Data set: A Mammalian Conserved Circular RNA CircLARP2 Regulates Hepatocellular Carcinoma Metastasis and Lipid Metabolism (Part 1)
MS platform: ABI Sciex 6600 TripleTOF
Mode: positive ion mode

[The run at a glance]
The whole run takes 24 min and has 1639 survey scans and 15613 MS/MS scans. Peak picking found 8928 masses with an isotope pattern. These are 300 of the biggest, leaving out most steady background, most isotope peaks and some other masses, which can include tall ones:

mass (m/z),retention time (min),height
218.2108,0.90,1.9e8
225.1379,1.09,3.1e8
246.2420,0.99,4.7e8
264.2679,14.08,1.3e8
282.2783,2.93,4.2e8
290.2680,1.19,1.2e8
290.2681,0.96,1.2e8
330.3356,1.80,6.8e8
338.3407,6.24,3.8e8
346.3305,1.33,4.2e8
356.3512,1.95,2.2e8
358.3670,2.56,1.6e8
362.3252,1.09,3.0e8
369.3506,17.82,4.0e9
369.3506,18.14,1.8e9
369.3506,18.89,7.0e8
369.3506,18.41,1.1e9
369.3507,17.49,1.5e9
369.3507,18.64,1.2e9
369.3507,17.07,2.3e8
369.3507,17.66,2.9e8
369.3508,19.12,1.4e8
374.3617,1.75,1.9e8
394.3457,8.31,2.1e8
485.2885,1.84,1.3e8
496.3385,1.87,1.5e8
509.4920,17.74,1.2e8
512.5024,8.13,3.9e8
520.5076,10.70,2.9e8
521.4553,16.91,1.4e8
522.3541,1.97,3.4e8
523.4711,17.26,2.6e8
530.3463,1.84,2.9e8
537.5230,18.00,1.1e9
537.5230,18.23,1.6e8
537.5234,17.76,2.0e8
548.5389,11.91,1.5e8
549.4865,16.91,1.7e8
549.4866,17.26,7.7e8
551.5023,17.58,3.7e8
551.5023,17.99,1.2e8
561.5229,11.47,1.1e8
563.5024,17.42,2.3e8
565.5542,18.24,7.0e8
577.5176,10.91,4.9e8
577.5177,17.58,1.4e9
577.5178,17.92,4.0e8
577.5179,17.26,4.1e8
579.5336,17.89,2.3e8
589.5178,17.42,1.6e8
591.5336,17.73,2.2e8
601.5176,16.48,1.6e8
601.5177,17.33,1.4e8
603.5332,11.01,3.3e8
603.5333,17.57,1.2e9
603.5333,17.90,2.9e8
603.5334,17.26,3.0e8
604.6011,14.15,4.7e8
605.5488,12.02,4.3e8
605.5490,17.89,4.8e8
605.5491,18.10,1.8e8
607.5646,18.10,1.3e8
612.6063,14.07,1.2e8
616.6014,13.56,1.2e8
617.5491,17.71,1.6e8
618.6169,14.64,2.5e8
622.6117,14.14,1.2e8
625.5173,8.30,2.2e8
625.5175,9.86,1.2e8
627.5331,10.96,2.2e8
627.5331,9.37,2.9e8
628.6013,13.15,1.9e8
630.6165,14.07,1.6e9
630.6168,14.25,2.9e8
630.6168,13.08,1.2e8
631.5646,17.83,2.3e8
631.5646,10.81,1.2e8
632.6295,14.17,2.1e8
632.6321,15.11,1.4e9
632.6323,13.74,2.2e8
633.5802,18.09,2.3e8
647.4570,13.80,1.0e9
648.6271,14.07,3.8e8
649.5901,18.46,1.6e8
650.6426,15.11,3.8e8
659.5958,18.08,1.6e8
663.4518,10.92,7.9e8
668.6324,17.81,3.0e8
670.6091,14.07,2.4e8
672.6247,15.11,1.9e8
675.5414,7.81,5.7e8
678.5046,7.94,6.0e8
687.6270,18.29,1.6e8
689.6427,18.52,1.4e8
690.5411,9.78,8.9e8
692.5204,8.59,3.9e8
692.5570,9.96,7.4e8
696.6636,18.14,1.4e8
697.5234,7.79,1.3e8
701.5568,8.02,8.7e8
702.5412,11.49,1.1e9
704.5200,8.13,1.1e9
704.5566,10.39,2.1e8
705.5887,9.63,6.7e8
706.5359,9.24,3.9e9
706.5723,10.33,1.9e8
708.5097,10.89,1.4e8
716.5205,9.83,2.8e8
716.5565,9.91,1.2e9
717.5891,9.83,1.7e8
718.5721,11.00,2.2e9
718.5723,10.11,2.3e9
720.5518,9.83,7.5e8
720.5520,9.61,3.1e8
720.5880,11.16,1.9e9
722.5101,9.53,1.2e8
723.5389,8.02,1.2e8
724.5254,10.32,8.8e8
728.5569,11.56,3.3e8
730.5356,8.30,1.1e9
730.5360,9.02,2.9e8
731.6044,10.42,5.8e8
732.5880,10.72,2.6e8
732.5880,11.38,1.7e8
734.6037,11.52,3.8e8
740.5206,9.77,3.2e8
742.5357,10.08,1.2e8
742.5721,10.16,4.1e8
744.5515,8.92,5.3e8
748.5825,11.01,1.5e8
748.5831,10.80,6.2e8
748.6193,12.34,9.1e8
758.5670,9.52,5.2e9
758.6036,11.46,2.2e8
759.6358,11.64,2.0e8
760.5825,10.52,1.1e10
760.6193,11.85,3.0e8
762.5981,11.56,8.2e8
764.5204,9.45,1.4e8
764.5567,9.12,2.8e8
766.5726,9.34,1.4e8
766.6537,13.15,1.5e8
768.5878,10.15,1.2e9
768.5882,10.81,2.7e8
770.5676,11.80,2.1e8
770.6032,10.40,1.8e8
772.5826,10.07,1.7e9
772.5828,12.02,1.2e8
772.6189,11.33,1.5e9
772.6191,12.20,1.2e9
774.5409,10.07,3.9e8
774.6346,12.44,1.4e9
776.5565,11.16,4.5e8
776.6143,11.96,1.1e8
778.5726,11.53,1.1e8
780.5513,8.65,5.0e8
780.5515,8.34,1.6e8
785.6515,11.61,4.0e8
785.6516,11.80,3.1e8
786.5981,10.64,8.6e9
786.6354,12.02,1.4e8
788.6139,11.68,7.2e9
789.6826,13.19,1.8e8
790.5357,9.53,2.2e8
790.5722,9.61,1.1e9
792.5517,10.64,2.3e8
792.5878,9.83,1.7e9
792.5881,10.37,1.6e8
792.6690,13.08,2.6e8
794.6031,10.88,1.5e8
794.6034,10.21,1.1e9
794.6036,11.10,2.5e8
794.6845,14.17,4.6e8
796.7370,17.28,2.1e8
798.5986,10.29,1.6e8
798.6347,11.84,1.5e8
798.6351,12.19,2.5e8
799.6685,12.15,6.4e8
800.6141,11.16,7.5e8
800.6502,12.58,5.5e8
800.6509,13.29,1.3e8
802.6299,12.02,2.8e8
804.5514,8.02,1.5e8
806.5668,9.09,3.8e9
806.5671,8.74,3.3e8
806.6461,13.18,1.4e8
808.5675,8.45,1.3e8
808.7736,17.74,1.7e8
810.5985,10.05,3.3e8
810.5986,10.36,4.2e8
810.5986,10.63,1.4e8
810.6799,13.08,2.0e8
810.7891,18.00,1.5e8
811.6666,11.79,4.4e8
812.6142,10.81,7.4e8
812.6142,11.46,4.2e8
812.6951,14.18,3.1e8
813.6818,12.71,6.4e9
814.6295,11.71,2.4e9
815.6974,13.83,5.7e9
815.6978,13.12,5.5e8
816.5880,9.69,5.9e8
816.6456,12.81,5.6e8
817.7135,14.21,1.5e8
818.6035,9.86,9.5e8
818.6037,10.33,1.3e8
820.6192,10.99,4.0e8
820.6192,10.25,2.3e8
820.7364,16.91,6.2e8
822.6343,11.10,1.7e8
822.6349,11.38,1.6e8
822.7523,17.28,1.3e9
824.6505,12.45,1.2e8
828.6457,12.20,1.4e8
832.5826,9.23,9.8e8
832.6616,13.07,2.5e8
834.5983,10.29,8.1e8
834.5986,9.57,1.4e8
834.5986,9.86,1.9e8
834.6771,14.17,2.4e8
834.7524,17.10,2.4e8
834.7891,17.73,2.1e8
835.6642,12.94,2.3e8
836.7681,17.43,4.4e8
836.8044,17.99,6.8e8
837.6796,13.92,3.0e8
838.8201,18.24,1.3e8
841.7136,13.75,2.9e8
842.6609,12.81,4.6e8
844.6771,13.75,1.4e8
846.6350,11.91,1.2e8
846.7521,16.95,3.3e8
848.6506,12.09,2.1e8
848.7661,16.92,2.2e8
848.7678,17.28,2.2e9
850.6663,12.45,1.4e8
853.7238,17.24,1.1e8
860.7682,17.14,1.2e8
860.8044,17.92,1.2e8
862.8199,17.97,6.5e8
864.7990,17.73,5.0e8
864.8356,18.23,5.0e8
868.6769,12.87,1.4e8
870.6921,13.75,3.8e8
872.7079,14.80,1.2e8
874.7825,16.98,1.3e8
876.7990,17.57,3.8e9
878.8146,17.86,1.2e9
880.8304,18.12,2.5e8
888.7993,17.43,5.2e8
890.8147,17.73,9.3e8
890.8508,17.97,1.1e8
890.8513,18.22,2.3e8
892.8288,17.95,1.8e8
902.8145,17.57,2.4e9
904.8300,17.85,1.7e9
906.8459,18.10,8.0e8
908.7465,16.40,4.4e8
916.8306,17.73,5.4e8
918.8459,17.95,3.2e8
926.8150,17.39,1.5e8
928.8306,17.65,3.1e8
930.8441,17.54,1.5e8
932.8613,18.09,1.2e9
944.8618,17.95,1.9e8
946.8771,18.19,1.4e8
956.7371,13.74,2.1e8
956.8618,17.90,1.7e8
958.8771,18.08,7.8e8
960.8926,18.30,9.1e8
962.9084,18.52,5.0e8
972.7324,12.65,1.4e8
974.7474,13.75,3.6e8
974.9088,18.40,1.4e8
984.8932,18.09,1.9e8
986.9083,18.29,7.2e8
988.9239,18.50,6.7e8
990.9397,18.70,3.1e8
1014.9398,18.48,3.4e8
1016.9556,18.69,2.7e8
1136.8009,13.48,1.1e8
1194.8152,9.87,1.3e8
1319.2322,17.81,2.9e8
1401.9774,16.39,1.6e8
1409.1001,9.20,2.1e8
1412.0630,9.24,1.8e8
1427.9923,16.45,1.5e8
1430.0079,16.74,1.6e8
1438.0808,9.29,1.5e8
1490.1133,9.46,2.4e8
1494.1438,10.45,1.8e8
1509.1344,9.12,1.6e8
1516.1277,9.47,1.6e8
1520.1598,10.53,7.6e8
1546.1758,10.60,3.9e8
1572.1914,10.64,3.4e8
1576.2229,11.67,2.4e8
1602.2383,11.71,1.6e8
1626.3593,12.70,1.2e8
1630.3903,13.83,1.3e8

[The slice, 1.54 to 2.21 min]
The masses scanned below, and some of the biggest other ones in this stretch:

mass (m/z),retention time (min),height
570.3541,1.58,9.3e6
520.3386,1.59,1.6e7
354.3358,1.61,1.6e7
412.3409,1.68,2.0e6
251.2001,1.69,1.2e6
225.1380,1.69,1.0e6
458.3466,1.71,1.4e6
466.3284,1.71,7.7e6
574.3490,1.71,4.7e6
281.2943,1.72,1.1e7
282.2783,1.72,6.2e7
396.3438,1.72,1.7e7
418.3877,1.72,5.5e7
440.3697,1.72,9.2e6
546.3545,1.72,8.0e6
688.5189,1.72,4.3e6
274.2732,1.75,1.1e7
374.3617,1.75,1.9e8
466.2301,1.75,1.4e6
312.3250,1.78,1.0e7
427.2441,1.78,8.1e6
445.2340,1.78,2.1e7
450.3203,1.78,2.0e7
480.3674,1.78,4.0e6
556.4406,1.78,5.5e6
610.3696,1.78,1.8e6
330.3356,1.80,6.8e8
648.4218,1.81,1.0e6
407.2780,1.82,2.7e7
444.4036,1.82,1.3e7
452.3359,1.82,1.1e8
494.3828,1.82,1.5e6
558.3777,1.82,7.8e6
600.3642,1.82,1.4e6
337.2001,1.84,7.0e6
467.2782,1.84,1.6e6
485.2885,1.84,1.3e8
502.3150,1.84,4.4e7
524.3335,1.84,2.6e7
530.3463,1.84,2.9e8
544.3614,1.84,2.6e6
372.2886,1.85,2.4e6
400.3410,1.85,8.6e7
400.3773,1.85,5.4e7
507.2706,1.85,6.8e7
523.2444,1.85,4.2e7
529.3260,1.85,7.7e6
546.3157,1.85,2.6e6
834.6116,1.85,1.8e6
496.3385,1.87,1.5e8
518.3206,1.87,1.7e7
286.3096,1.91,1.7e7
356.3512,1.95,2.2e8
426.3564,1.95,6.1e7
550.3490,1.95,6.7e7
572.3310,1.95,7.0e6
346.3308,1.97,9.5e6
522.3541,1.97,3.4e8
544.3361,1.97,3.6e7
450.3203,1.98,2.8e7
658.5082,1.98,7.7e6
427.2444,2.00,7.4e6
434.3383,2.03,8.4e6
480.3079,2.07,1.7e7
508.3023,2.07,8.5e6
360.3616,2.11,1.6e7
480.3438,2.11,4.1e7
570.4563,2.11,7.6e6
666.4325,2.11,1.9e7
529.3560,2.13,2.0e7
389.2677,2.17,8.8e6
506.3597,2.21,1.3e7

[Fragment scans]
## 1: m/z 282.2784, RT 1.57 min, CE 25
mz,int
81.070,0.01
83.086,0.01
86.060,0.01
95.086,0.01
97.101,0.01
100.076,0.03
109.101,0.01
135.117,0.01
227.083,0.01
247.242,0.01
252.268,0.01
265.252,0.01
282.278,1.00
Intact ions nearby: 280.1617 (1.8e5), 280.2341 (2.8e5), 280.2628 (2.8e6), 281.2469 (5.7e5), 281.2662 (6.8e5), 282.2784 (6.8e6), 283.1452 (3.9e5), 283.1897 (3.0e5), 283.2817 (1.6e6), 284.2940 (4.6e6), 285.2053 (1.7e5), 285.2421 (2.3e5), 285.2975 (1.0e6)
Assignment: Ion formula C18H36NO+; adduct and structure open.
Annotated peaks:
- 81.070: C6H9+
- 83.086: C6H11+ loss of C12H25NO
- 86.060: C4H8NO+ loss of C14H28
- 95.086: C7H11+ loss of C11H25NO
- 97.101: C7H13+ loss of C11H23NO
- 100.076: C5H10NO+ loss of C13H26
- 109.101: C8H13+ loss of C10H23NO
- 135.117: C10H15+
- 247.242: C18H31+ loss of H2O + NH3
- 252.268: C17H34N+ loss of CH2O
- 265.252: C18H33O+ loss of NH3
- 282.278: C18H36NO+ (precursor)

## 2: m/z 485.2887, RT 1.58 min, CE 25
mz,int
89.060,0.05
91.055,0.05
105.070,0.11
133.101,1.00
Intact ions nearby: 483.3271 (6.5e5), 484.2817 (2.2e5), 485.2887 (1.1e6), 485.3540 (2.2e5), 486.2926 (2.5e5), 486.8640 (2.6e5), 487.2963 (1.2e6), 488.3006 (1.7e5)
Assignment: [M+H]+ of C29H40O6, probably CCCc1ccc(C2OC(C(O)CO)C3OC(c4ccc(CCC)cc4)OC(CCC)C3O2)cc1. Class: Benzene and substituted derivatives.
Annotated peaks:
- 91.055: C7H7+ benzyl/tropylium
- 105.070: C8H9+
- 133.101: C10H13+
Possible structures for C29H40O6 [M+H]+ (probability):
- CCCc1ccc(C2OC(C(O)CO)C3OC(c4ccc(CCC)cc4)OC(CCC)C3O2)cc1: 71%
- none of these: 29%

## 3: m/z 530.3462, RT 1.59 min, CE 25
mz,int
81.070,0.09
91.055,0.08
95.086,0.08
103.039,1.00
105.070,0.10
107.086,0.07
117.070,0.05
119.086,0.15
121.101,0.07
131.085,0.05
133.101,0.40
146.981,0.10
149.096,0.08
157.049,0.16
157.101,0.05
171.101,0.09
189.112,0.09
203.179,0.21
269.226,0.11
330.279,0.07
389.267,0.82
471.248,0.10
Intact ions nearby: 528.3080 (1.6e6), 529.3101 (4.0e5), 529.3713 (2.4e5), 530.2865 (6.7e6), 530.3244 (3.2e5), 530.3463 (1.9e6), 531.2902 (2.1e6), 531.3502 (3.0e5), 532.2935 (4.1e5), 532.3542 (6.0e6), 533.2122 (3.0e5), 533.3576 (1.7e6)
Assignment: Ion C31H48NO6+, likely [M+NH4]+ of C31H44O6; structure open. This scan alone may not settle the call. The spectrum may be mixed.
Annotated peaks:
- 81.070: C6H9+
- 91.055: C7H7+
- 95.086: C7H11+
- 103.039: C4H7O3+
- 105.070: C8H9+
- 107.086: C8H11+
- 117.070: C9H9+
- 119.086: C9H11+
- 121.101: C9H13+
- 131.085: C10H11+
- 133.101: C10H13+
- 149.096: C10H13O+
- 157.049: C7H9O4+
- 157.101: C12H13+
- 171.101: C9H15O3+
- 189.112: C9H17O4+
- 203.179: C15H23+
- 269.226: C20H29+
- 330.279: C22H36NO+

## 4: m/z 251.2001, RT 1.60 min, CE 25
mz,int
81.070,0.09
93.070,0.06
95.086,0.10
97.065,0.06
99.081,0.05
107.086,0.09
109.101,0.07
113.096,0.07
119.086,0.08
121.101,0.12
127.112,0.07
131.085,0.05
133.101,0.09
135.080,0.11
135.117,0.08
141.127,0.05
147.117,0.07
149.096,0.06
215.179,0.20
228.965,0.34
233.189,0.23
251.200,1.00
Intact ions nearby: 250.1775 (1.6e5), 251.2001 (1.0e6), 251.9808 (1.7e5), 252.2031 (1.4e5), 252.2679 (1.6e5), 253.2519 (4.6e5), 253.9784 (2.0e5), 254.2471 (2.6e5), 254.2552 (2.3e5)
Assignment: Ion formula C16H27O2+; adduct and structure open.
Annotated peaks:
- 81.070: C6H9+ loss of C10H18O2
- 93.070: C7H9+ loss of C9H18O2
- 95.086: C7H11+ loss of C9H16O2
- 97.065: C6H9O+ loss of C10H18O
- 99.081: C6H11O+ loss of C10H16O
- 107.086: C8H11+ loss of C8H16O2
- 109.101: C8H13+ loss of C8H14O2
- 113.096: C7H13O+ loss of C9H14O
- 119.086: C9H11+ loss of C7H16O2
- 121.101: C9H13+ loss of C7H14O2
- 127.112: C8H15O+ loss of C8H12O
- 131.085: C10H11+
- 133.101: C10H13+ loss of C6H14O2
- 135.080: C9H11O+ loss of C7H16O
- 135.117: C10H15+ loss of C6H12O2
- 141.127: C9H17O+ loss of C7H10O
- 147.117: C11H15+ loss of C5H12O2
- 149.096: C10H13O+ loss of C6H14O
- 215.179: C16H23+ loss of 2 H2O
- 233.189: C16H25O+ loss of H2O
- 251.200: C16H27O2+ (precursor)

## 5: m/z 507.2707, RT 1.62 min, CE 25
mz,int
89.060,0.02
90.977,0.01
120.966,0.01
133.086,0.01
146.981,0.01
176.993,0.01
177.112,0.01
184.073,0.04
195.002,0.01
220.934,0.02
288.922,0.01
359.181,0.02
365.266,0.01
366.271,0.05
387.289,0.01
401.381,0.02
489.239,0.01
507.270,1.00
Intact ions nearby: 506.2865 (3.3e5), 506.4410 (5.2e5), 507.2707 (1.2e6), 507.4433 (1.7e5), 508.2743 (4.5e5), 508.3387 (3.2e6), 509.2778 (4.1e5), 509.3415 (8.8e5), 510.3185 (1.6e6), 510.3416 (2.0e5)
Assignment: Appears at about the same time as scan 2, and together they fit one molecule, C29H40O6, as [M+H]+ there and [M+Na]+ here. Going by this scan only: Low-mass fragments fit 133.086 C6H13O3+, 89.060 C4H9O2+. No formula scored well. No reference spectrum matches.

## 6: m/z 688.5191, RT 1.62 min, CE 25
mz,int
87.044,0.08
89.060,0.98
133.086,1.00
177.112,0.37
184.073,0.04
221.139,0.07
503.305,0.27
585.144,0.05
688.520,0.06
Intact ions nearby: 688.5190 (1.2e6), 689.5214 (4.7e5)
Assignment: Ion C34H74NO12+, likely [M+NH4]+ of C34H70O12; structure open. Class: Organooxygen compounds.
Annotated peaks:
- 87.044: C4H7O2+
- 89.060: C4H9O2+
- 133.086: C6H13O3+
- 177.112: C8H17O4+
- 221.139: C10H21O5+
- 503.305: C22H47O12+ loss of C12H27N
- 688.520: C34H74NO12+ (precursor)
Possible structures for C34H70O12 [M+NH4]+ (probability):
- CCCCCCCCCCCCOCCOCCOCCOCCOCCOCCOCCOCCOCCOCCOCCO: 36%
- CCCCCCCCCCC(C)OCCOCCOCCOCCOCCOCCOCCOCCOCCOCCOCCO (in silico): 4%
- none of these: 60%

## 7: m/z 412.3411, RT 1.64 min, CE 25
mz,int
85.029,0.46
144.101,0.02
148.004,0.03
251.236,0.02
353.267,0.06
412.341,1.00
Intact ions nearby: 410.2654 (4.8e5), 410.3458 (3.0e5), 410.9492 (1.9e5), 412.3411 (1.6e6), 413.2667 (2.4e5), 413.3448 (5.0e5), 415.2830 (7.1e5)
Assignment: Lipid: CAR 17:1 (C24H45NO4, [M+H]+).
Annotated peaks:
- 85.029: C4H5O2+
- 144.101: C7H14NO2+
- 412.341: C24H46NO4+ (precursor)

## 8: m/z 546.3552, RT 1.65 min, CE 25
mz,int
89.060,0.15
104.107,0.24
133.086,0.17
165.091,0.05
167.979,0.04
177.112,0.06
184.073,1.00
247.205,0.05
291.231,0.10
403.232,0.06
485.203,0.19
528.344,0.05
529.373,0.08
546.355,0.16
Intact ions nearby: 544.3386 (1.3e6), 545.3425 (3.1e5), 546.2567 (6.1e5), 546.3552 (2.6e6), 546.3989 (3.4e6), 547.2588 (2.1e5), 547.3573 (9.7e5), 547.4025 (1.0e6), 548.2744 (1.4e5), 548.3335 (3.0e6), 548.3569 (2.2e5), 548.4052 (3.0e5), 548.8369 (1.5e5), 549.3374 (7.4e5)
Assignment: Tentatively the lipid LPC 20:3 (C28H52NO7P, [M+H]+). This scan alone may not settle the call. The spectrum may be mixed.
Annotated peaks:
- 104.107: C5H14NO+
- 165.091: C10H13O2+
- 184.073: C5H15NO4P+
- 247.205: C17H27O+
- 291.231: C19H31O2+
- 528.344: C28H51NO6P+ loss of H2O
- 546.355: C28H53NO7P+ (precursor)

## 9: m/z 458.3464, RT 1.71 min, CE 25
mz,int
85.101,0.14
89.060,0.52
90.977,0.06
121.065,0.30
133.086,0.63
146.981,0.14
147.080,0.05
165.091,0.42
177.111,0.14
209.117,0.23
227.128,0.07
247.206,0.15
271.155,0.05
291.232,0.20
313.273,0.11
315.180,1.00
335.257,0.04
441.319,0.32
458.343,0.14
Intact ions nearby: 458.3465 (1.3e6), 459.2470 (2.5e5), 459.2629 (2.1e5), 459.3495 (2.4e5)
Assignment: Ion C25H48NO6+, likely [M+NH4]+ of C25H44O6; structure open. Class: Benzene and substituted derivatives.
Annotated peaks:
- 85.101: C6H13+
- 121.065: C8H9O+
- 147.080: C10H11O+
- 165.091: C10H13O2+
- 209.117: C12H17O3+
- 227.128: C12H19O4+
- 247.206: C17H27O+
- 271.155: C14H23O5+ loss of C11H25NO
- 313.273: C19H37O3+ loss of C6H11NO3
- 315.180: C16H27O6+ loss of C9H21N
- 458.343: C25H48NO6+ (precursor)
Possible structures for C25H44O6 [M+NH4]+ (probability):
- CCCCCCC(C)(C)c1ccc(OCCOCCOCCOCCOCCO)cc1: 28%
- CCCCCCCCCc1ccc(OCCOCCOCCOCCOCCO)cc1: 14%
- none of these: 58%

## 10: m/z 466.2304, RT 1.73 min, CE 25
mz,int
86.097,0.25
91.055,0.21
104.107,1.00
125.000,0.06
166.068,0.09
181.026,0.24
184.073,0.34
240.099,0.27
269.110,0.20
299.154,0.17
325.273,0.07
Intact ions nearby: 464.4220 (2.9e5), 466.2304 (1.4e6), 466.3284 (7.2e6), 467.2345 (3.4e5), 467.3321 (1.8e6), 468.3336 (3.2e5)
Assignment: Low-mass fragments fit 104.107 C5H14NO+, 91.055 C7H7+, 86.097 C5H12N+. Ranked ion formulas (unconfirmed): C24H33N3NaO5+, score 0.10. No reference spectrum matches. The spectrum may be mixed.

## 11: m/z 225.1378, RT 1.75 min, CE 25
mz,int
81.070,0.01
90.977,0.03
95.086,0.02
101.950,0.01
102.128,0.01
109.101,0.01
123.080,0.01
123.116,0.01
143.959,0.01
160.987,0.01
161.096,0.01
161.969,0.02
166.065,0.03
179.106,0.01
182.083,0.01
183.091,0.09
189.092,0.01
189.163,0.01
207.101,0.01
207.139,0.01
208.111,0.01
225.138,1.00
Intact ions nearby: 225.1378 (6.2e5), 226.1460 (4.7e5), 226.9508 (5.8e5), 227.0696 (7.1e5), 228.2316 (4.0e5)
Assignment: Ion C15H17N2+, likely [M+H]+ of C15H16N2; structure open.
Annotated peaks:
- 81.070: C6H9+ loss of C9H8N2
- 95.086: C7H11+ loss of C8H6N2
- 109.101: C8H13+ loss of C7H4N2
- 166.065: C12H8N+ loss of C3H9N
- 182.083: C12H10N2+•
- 183.091: C12H11N2+ loss of C3H6
- 208.111: C15H14N+ loss of NH3
- 225.138: C15H17N2+ (precursor)

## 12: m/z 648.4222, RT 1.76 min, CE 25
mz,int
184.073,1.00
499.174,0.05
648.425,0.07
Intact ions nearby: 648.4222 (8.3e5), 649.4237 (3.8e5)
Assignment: Tentative composition C33H63NO9P+.
Annotated peaks:
- 184.073: C5H15NO4P+
- 648.425: C33H63NO9P+ (precursor)

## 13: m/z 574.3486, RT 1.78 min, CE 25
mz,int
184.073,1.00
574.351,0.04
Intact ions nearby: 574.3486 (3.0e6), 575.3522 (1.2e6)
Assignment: Tentative composition C29H53NO8P+.
Annotated peaks:
- 184.073: C5H15NO4P+
- 574.351: C29H53NO8P+ (precursor)

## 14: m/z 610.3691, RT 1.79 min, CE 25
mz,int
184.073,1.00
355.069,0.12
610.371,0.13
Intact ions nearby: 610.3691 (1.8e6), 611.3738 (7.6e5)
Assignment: Ion C29H57NO10P+, likely [M+H]+ of C29H56NO10P; structure open. Class: Glycerophospholipids.
Annotated peaks:
- 184.073: C5H15NO4P+
- 610.371: C29H57NO10P+ (precursor)

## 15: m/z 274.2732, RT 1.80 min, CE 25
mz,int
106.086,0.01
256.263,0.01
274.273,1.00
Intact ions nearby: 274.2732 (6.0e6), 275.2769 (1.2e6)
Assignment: Ion formula C16H36NO2+; adduct and structure open. This scan alone may not settle the call.
Annotated peaks:
- 106.086: C4H12NO2+ loss of C12H24
- 256.263: C16H34NO+ loss of H2O
- 274.273: C16H36NO2+ (precursor)

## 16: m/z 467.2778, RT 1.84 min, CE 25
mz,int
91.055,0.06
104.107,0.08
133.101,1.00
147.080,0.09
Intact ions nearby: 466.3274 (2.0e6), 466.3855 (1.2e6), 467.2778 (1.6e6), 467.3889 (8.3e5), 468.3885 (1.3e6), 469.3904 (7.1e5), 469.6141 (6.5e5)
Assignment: Tentative composition C29H39O5+.
Annotated peaks:
- 91.055: C7H7+
- 133.101: C10H13+
- 147.080: C10H11O+
Possible structures for C29H40O6 [M+H-H2O]+ (probability):
- CCCc1ccc(C2OC(C(O)CO)C3OC(c4ccc(CCC)cc4)OC(CCC)C3O2)cc1: 23%
- none of these: 77%

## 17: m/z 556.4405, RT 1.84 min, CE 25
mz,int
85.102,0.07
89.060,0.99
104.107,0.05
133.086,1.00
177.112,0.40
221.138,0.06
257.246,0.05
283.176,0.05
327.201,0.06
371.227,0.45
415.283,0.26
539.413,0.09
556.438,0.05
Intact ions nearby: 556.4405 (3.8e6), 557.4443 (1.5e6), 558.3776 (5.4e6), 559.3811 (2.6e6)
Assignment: [M+NH4]+ of C28H58O9; probably Octaethylene glycol monododecyl ether, CCCCCCCCCCCCOCCOCCOCCOCCOCCOCCOCCOCCO or a near isomer. Class: Organooxygen compounds.
Annotated peaks:
- 85.102: C6H13+
- 89.060: C4H9O2+
- 133.086: C6H13O3+
- 177.112: C8H17O4+
- 221.138: C10H21O5+
- 283.176: C12H27O7+
- 327.201: C14H31O8+
- 371.227: C16H35O9+ loss of C12H27N
- 556.438: C28H62NO9+ (precursor)

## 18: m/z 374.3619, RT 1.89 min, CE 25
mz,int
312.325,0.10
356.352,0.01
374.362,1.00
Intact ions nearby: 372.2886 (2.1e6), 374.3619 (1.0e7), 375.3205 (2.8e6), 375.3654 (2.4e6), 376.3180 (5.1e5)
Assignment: Ion formula C22H48NO3+; adduct and structure open.

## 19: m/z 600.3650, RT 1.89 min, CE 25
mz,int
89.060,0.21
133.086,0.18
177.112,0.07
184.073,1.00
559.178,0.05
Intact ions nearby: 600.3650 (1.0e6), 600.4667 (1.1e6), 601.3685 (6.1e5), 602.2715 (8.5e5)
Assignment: Tentative composition C31H55NO8P+. The spectrum may be mixed.
Annotated peaks:
- 184.073: C5H15NO4P+

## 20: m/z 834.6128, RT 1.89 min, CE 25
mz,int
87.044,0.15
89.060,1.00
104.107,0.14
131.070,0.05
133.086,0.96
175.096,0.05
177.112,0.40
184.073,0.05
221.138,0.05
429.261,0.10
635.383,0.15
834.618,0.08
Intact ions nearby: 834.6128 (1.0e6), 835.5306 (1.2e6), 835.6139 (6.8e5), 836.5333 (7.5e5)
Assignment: [M+NH4]+ of C41H84O15; a weak lead is CCCCCCCCCCCCCOCCOCCOCCOCCOCCOCCOCCOCCOCCOCCOCCOCCOCCOCCO or something close to it. This scan alone may not settle the call.
Annotated peaks:
- 87.044: C4H7O2+
- 89.060: C4H9O2+
- 131.070: C6H11O3+
- 133.086: C6H13O3+
- 175.096: C8H15O4+
- 177.112: C8H17O4+
- 221.138: C10H21O5+
- 635.383: C28H59O15+ loss of C13H29N
- 834.618: C41H88NO15+ (precursor)

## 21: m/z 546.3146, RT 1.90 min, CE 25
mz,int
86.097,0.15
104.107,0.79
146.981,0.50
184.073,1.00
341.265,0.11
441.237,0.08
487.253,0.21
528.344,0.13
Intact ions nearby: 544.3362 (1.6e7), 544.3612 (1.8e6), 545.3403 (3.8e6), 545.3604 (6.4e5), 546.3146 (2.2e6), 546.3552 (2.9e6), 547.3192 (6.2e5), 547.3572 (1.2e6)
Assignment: Low-mass fragments fit 104.107 C5H14NO+, 86.097 C5H12N+. No formula scored well. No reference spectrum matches. The spectrum may be mixed.

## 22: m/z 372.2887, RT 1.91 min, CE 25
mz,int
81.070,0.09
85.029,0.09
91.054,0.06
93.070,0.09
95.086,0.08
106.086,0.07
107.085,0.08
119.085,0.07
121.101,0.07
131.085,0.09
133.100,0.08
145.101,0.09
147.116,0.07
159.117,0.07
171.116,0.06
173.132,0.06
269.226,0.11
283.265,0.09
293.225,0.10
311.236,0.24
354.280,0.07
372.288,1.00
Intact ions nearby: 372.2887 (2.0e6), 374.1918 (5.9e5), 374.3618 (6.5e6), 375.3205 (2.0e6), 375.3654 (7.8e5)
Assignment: Ion formula C24H38NO2+; adduct and structure open.
Annotated peaks:
- 81.070: C6H9+
- 85.029: C4H5O2+
- 91.054: C7H7+
- 93.070: C7H9+
- 95.086: C7H11+
- 106.086: C4H12NO2+
- 107.085: C8H11+
- 119.085: C9H11+
- 121.101: C9H13+
- 131.085: C10H11+
- 133.100: C10H13+
- 145.101: C11H13+
- 147.116: C11H15+
- 159.117: C12H15+
- 171.116: C13H15+
- 173.132: C13H17+ loss of C11H21NO2
- 269.226: C20H29+ loss of C4H9NO2
- 354.280: C24H36NO+ loss of H2O
- 372.288: C24H38NO2+ (precursor)

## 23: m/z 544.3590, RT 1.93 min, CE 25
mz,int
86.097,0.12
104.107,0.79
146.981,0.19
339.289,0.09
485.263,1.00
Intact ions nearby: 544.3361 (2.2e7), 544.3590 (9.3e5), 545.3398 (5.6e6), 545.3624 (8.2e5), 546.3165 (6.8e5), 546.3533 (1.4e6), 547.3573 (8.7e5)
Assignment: Low-mass fragments fit 104.107 C5H14NO+, 86.097 C5H12N+. No formula scored well. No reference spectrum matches. The spectrum may be mixed.

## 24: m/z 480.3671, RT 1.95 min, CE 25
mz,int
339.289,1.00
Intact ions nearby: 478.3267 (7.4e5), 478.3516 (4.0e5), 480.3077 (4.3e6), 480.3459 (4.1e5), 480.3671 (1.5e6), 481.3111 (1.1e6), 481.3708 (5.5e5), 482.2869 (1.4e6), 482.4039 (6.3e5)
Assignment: Tentative composition C28H50NO5+. The spectrum may be mixed.
Annotated peaks:
- 339.289: C21H39O3+ loss of C7H11NO2

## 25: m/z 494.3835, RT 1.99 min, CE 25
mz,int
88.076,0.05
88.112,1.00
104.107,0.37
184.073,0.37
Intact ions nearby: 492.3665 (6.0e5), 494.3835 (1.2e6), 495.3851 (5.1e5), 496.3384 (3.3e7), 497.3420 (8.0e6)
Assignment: Low-mass fragments fit 104.107 C5H14NO+, 88.112 C5H14N+. No formula scored well. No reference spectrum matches.

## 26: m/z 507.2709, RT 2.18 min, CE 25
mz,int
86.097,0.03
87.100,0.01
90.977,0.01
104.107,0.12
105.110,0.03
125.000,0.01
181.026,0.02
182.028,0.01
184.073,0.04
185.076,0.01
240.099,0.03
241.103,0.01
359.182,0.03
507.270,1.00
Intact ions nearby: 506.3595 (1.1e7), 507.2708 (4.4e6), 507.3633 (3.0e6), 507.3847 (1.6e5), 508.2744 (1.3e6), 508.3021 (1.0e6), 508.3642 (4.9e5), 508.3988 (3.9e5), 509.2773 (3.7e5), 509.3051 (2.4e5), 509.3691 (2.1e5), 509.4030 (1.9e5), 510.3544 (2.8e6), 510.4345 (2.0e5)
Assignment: This mass peaks at the same time as that of scan 2, and together they fit one molecule, C29H40O6, as [M+H]+ there and [M+Na]+ here. Going by this scan only: Low-mass fragments fit 104.107 C5H14NO+, 86.097 C5H12N+. No formula scored well. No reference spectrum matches.

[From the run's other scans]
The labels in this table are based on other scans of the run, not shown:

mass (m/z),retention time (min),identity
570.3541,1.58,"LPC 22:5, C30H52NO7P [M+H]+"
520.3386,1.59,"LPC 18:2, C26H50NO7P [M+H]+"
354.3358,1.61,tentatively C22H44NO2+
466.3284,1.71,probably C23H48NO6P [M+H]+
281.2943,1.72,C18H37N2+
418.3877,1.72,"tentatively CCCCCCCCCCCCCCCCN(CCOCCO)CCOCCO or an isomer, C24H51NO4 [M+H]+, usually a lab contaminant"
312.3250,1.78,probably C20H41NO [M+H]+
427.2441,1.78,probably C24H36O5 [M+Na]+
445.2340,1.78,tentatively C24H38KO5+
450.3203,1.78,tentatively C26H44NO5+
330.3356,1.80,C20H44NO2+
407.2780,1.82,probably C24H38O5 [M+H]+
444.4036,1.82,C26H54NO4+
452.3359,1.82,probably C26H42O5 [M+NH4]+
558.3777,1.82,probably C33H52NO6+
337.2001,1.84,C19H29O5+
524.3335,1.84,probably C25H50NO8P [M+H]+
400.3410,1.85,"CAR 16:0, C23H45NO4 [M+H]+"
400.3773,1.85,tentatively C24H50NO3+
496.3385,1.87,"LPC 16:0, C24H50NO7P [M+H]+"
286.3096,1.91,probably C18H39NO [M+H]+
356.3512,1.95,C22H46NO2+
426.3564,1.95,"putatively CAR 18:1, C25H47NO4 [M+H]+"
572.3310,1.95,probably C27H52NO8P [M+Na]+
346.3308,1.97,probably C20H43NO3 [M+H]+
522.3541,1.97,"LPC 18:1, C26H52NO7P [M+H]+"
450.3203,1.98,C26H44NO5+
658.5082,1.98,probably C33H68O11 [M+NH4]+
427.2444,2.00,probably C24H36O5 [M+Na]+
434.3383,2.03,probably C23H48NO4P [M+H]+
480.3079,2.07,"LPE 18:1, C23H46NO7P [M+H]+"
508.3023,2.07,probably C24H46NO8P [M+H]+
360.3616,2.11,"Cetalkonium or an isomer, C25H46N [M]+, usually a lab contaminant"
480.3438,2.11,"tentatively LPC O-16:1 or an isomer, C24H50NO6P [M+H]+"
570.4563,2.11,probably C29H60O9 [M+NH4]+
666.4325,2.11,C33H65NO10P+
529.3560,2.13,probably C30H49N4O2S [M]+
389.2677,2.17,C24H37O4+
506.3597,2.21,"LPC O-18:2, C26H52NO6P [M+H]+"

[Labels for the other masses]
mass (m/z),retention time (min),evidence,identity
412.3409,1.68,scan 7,"CAR 17:1, C24H45NO4 [M+H]+"
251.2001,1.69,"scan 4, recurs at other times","C16H27O2+ (perhaps background, or a peak's tail)"
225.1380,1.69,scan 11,probably C15H16N2 [M+H]+
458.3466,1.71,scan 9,probably C25H44O6 [M+NH4]+
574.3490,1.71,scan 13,tentatively C29H53NO8P+
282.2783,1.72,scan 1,C18H36NO+
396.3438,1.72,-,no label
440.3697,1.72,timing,"probably [M+Na]+ of the molecule that gives 418.3877 (tentatively CCCCCCCCCCCCCCCCN(CCOCCO)CCOCCO or an isomer), usually a lab contaminant"
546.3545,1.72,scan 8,"tentatively LPC 20:3, C28H52NO7P [M+H]+ (the spectrum may be mixed)"
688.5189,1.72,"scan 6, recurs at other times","probably C34H70O12 [M+NH4]+ (perhaps background, or a peak's tail)"
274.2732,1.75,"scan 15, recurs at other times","probably C16H36NO2+ (perhaps background, or a peak's tail)"
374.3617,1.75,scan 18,probably C22H48NO3+
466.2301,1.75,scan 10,no label
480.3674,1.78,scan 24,tentatively C28H50NO5+ (the spectrum may be mixed)
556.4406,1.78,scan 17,"likely Octaethylene glycol monododecyl ether or an isomer, C28H58O9 [M+NH4]+, usually a lab contaminant"
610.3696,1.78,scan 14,probably C29H56NO10P [M+H]+
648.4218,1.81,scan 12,tentatively C33H63NO9P+
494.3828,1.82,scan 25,no label
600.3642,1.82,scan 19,tentatively C31H55NO8P+ (the spectrum may be mixed)
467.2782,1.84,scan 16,tentatively C29H39O5+
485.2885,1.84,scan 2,"likely CCCc1ccc(C2OC(C(O)CO)C3OC(c4ccc(CCC)cc4)OC(CCC)C3O2)cc1, C29H40O6 [M+H]+"
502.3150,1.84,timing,probably [M+NH4]+ of the molecule that gives 485.2885 (C29H40O6)
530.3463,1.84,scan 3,probably C31H44O6 [M+NH4]+ (the spectrum may be mixed)
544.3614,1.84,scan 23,no label
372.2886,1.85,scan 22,C24H38NO2+
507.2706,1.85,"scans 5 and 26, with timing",probably [M+Na]+ of the molecule that gives 485.2885 (C29H40O6)
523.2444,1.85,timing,probably [M+K]+ of the molecule that gives 485.2885 (C29H40O6)
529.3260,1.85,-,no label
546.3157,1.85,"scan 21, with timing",probably [M+Na]+ of the molecule that gives 524.3335 (C25H50NO8P)
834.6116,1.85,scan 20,"tentatively CCCCCCCCCCCCCOCCOCCOCCOCCOCCOCCOCCOCCOCCOCCOCCOCCOCCOCCO or an isomer, C41H84O15 [M+NH4]+, usually a lab contaminant"
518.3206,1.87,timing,probably [M+Na]+ of the molecule that gives 496.3385 (LPC 16:0)
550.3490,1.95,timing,probably [M+H]+ of the molecule that gives 572.3310 (C27H52NO8P)
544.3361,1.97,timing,probably [M+Na]+ of the molecule that gives 522.3541 (LPC 18:1)

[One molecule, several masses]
- At 1.72 min, 2 masses probably come from one molecule, tentatively CCCCCCCCCCCCCCCCN(CCOCCO)CCOCCO or an isomer (C24H51NO4), usually a lab contaminant: 418.3877 [M+H]+ and 440.3697 [M+Na]+.
- At 1.84 min, 4 masses probably come from one molecule, likely CCCc1ccc(C2OC(C(O)CO)C3OC(c4ccc(CCC)cc4)OC(CCC)C3O2)cc1 (C29H40O6): 485.2885 [M+H]+, 507.2706 [M+Na]+, 502.3150 [M+NH4]+ and 523.2444 [M+K]+.
- At 1.84 min, 2 masses probably come from one molecule, C25H50NO8P: 524.3335 [M+H]+ and 546.3157 [M+Na]+.
- At 1.87 min, 2 masses probably come from one molecule, LPC 16:0 (C24H50NO7P): 496.3385 [M+H]+ and 518.3206 [M+Na]+.
- At 1.95 min, 2 masses probably come from one molecule, C27H52NO8P: 572.3310 [M+Na]+ and 550.3490 [M+H]+.
- At 1.97 min, 2 masses probably come from one molecule, LPC 18:1 (C26H52NO7P): 522.3541 [M+H]+ and 544.3361 [M+Na]+.